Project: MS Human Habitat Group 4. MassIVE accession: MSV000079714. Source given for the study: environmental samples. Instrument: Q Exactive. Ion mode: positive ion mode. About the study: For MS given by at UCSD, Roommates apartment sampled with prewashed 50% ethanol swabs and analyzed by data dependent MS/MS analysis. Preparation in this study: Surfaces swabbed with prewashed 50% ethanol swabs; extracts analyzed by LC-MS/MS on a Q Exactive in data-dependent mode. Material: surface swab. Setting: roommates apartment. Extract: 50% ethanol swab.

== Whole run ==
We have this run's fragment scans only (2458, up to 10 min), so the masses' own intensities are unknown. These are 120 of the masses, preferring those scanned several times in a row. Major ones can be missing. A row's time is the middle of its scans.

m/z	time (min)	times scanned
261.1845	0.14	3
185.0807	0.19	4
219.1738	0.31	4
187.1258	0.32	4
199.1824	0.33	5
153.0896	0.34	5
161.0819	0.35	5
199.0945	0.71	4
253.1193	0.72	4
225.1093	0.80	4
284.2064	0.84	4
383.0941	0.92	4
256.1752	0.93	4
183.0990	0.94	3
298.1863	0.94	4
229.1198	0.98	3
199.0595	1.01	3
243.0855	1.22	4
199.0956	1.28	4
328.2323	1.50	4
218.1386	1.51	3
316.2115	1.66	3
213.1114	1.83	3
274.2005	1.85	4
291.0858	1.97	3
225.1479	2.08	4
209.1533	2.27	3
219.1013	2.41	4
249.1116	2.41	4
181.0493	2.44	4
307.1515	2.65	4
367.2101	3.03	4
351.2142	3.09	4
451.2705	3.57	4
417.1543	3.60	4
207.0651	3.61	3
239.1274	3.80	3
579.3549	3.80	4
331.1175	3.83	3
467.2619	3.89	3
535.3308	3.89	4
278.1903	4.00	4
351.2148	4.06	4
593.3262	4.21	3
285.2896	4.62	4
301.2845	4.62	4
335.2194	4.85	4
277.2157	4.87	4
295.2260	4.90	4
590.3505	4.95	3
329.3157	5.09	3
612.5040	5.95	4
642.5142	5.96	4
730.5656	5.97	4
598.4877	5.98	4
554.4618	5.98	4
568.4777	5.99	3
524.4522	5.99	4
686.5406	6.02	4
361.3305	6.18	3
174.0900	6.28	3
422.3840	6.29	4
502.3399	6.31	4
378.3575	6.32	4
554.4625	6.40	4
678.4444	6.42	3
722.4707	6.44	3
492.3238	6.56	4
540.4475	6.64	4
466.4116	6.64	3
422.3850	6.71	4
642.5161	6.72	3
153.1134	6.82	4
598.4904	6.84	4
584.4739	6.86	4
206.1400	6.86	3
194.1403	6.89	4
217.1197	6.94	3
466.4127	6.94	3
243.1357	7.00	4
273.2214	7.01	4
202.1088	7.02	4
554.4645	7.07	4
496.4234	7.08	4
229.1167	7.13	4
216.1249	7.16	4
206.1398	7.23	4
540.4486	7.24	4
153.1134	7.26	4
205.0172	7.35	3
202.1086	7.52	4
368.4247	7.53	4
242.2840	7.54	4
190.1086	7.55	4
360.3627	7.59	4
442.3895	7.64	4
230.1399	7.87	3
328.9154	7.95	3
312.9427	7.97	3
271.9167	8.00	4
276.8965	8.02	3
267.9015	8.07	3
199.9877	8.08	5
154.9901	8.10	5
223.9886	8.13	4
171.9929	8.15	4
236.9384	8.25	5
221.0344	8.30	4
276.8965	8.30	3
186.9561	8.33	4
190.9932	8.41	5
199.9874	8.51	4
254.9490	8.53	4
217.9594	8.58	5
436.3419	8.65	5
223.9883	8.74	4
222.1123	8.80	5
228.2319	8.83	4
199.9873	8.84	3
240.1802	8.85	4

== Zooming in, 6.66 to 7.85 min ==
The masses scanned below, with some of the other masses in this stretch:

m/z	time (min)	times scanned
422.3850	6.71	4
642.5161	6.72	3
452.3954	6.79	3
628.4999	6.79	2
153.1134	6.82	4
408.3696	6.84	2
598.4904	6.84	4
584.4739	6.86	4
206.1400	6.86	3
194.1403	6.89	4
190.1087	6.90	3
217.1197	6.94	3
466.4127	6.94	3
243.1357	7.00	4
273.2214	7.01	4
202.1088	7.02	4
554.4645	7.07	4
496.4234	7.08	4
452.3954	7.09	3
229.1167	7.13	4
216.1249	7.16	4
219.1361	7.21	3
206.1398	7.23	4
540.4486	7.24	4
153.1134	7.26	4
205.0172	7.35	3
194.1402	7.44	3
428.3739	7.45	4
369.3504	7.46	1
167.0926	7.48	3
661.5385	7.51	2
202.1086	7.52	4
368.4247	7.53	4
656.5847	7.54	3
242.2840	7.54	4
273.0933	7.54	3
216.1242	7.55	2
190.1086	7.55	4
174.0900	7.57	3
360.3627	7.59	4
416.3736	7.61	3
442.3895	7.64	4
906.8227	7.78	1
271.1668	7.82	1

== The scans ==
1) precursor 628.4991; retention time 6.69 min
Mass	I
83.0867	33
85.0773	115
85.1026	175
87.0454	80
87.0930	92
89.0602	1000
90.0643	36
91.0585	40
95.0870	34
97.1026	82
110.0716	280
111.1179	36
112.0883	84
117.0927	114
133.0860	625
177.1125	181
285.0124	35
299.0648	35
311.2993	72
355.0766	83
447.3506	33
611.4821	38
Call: Tentative composition C32H70NO10+. The call may need more than this one scan. Estimated probability 0.69.
Peak formulas, by exact mass:
89.0602 C4H9O2+
133.0860 C6H13O3+
177.1125 C8H17O4+
Candidates for C32H66O10 [M+NH4]+, with the chance of each:
CCCCCCCCCCOCC(C)OCC(C)OCC(C)OCC(C)OCCOCCOCCOCCOCCO (in silico) (0.13)
other (0.87)

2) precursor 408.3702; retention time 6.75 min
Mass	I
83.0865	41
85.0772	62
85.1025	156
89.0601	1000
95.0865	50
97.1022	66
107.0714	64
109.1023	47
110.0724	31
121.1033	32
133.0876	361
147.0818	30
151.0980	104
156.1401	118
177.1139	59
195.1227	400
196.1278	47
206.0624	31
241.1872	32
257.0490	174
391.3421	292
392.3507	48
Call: Fragments with one fitting formula: 151.0980 C7H11N4+, 89.0601 C4H9O2+. Commonly read as 89.0601 (polyethylene glycol unit), though other structures fit.

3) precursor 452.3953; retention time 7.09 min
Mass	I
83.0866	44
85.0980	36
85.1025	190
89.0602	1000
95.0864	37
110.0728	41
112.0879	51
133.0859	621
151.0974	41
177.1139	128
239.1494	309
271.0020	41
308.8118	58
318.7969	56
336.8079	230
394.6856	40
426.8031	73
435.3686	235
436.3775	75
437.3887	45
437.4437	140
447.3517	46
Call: Tentatively CCCCCCCCCCCCCCOCCOCCOCCOCCOCCO or a related isomer (C24H50O6, [M+NH4]+). Estimated probability 0.51. Likely class: Organooxygen compounds.
Peak formulas, by exact mass:
83.0866 C6H11+
151.0974 C6H15O4+
239.1494 C10H23O6+
435.3686 C24H51O6+ loss of NH3

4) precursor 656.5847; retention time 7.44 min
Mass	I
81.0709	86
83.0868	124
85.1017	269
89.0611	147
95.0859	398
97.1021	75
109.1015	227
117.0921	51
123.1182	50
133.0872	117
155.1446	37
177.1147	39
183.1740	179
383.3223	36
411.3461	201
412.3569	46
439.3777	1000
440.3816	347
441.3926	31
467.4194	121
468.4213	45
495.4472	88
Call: Lipid: TG 36:0 (C39H74O6, [M+NH4]+).
Peak formulas, by exact mass:
81.0709 C6H9+
85.1017 C6H13+
95.0859 C7H11+
97.1021 C7H13+
109.1015 C8H13+
117.0921 C6H13O2+
183.1740 C12H23O+
411.3461 C25H47O4+
439.3777 C27H51O4+

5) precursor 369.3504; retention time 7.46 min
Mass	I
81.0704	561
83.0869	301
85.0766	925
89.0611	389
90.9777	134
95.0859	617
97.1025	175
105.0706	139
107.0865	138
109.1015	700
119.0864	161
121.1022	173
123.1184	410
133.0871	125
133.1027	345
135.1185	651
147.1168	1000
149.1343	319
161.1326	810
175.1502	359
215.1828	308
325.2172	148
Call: Composition C27H45+; not identified further. A better scan would help confirm this.

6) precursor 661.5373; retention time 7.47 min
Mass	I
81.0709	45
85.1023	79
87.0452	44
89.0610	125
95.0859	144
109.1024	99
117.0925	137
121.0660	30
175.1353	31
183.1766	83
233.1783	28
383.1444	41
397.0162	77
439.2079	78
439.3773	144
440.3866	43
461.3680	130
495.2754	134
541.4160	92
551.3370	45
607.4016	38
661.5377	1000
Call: Comes out with scan 4, and together they fit one molecule, C39H74O6, as [M+NH4]+ there and [M+Na]+ here. The ion is then C39H74NaO6+.

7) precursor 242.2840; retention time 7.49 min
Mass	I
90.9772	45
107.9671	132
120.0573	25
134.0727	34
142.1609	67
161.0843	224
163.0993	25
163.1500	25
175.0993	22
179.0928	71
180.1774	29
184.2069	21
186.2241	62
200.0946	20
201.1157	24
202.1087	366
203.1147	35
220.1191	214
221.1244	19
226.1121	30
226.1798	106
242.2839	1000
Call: Tentative composition C16H36N+. Much of the strong signal is not assigned to this ion.

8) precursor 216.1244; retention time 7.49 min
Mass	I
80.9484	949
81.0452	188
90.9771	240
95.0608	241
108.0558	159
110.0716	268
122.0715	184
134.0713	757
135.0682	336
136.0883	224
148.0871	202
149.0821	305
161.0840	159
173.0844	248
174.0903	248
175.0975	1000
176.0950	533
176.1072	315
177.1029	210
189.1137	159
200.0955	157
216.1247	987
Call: Tentative composition C11H14N5+. The call may need more than this one scan.

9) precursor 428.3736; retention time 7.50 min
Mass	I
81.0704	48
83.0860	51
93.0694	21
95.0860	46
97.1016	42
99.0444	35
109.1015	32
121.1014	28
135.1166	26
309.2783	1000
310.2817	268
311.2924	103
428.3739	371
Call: Tentatively CCCCCCCCC=CCCCCCCCC(=O)OCC[N+](C)(CCO)CCO or a related isomer (C25H50NO4, [M]+). Estimated probability 0.57.
Peak formulas, by exact mass:
81.0704 C6H9+
83.0860 C6H11+
95.0860 C7H11+
97.1016 C7H13+
309.2783 C20H37O2+ loss of C5H13NO2
428.3739 C25H50NO4+ (precursor)

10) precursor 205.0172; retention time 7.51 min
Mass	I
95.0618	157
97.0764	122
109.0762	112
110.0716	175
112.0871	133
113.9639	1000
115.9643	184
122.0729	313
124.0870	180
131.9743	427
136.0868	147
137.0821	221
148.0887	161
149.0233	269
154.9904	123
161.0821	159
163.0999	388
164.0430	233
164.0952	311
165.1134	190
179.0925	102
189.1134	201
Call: Reads as iron adduct ion (FeC7H9N4+). A better scan would help confirm this. Estimated probability 0.75.

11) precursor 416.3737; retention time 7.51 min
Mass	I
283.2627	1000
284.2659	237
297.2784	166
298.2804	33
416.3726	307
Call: Tentative composition C24H50NO4+. Estimated probability 0.71.
Peak formulas, by exact mass:
283.2627 C18H35O2+ loss of C6H15NO2
297.2784 C19H37O2+ loss of C5H13NO2
416.3726 C24H50NO4+ (precursor)

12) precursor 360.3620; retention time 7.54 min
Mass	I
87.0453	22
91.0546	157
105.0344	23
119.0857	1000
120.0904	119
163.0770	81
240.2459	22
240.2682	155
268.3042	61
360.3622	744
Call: Tentatively (4-ethylphenyl)methyl-dimethyl-tetradecylazanium, CCCCCCCCCCCCCC[N+](C)(C)Cc1ccc(CC)cc1 or a related isomer (C25H46N, [M]+). Estimated probability 0.56. Likely class: Benzene and substituted derivatives. A better scan would help confirm this.
Peak formulas, by exact mass:
91.0546 C7H7+
119.0857 C9H11+
240.2682 C16H34N+ loss of C9H12
360.3622 C25H46N+ (precursor)

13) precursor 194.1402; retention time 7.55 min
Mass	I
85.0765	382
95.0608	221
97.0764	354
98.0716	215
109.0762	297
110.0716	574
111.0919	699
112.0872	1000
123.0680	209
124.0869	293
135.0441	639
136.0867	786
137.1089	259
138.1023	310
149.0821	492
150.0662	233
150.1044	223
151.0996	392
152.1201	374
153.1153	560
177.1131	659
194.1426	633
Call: Ranked ion formulas (unconfirmed): C9H16N5+ 0.75. If right, neutral C9H15N5, [M+H]+. If C9H16N5+: peaks explained: 149.0821 C7H9N4+, 138.1023 C7H12N3+, 136.0867 C7H10N3+, 124.0869 C6H10N3+, 112.0872 C5H10N3+, 111.0919 C6H11N2+, 110.0716 C5H8N3+, 109.0762 C6H9N2+, 98.0716 C4H8N3+, 97.0764 C5H9N2+, 95.0608 C5H7N2+, 85.0765 C4H9N2+. Losses from the precursor: NH3 to 177.1131, C2H7N to 149.0821.

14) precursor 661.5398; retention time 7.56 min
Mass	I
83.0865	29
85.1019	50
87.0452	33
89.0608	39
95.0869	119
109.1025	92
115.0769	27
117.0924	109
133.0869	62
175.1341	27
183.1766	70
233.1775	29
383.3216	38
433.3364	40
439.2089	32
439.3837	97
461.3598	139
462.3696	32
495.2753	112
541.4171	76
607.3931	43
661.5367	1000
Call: Comes out with scan 4, and the two masses fit one molecule, C39H74O6, as [M+NH4]+ there and [M+Na]+ here. So this ion is probably C39H74NaO6+.

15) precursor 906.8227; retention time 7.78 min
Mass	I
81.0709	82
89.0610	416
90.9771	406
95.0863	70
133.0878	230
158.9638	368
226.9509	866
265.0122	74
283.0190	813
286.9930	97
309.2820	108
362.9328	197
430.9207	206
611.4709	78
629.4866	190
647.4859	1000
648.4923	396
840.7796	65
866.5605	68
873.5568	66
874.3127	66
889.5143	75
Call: Fragments with one fitting formula: 95.0863 C7H11+.

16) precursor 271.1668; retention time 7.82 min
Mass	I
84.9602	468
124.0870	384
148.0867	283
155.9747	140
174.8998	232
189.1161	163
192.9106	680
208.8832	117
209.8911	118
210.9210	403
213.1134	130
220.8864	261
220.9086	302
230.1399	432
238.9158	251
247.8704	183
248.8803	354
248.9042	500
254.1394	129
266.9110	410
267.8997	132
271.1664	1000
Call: Tentative composition C14H19N6+. Another ion of the same compound would help confirm this. Much of the strong signal is not assigned to this ion.

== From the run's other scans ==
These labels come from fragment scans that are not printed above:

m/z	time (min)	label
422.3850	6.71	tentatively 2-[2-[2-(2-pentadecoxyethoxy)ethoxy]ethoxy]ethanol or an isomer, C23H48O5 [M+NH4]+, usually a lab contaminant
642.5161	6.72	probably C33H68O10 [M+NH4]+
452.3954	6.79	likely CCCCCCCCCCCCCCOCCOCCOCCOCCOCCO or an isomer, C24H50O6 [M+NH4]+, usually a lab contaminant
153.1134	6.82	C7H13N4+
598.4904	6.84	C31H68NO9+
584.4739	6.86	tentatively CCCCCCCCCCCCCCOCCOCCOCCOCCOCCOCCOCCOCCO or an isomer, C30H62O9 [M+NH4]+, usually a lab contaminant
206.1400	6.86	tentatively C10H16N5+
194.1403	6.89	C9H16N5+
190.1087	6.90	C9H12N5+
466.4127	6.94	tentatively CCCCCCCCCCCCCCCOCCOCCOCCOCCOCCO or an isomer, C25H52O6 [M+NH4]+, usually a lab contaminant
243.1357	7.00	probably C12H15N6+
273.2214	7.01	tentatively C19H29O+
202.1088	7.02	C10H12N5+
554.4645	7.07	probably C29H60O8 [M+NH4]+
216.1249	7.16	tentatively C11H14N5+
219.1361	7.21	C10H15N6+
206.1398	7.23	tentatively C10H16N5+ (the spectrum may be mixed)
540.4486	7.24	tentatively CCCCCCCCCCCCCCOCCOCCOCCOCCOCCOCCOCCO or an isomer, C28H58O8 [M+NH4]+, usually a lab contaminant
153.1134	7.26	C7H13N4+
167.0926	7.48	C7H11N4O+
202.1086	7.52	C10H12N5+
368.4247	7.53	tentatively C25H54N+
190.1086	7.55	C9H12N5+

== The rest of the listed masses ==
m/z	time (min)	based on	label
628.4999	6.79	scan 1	tentatively C32H70NO10+, in a PEG-type series, so probably a contaminant
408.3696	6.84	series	probably a PEG-type polymer or detergent, one of a series with steps of C2H4O
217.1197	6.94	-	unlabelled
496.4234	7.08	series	probably a PEG-type polymer or detergent, one of a series with steps of C2H4O
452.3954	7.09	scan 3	tentatively CCCCCCCCCCCCCCOCCOCCOCCOCCOCCO or an isomer, C24H50O6 [M+NH4]+, usually a lab contaminant
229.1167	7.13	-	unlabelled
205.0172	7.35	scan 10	probably an iron adduct ion
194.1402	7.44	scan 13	unlabelled
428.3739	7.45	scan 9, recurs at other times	tentatively CCCCCCCCC=CCCCCCCCC(=O)OCC[N+](C)(CCO)CCO or an isomer, C25H50NO4 [M]+, usually a lab contaminant (perhaps background, or a peak's tail)
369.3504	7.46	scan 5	probably C27H45+
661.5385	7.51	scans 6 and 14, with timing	probably [M+Na]+ of the molecule that gives 656.5847 (TG 36:0)
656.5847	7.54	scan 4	TG 36:0, C39H74O6 [M+NH4]+
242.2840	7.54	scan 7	tentatively C16H36N+ (the spectrum may be mixed)
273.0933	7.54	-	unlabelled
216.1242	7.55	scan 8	tentatively C11H14N5+
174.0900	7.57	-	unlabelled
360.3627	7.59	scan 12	tentatively (4-ethylphenyl)methyl-dimethyl-tetradecylazanium or an isomer, C25H46N [M]+, usually a lab contaminant
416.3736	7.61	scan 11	tentatively C24H50NO4+
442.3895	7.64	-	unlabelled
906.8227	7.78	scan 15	unlabelled
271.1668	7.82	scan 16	tentatively C14H19N6+ (the spectrum may be mixed)

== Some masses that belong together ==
- At 7.54 min, 2 masses probably come from one molecule, TG 36:0 (C39H74O6): 656.5847 [M+NH4]+ and 661.5385 [M+Na]+.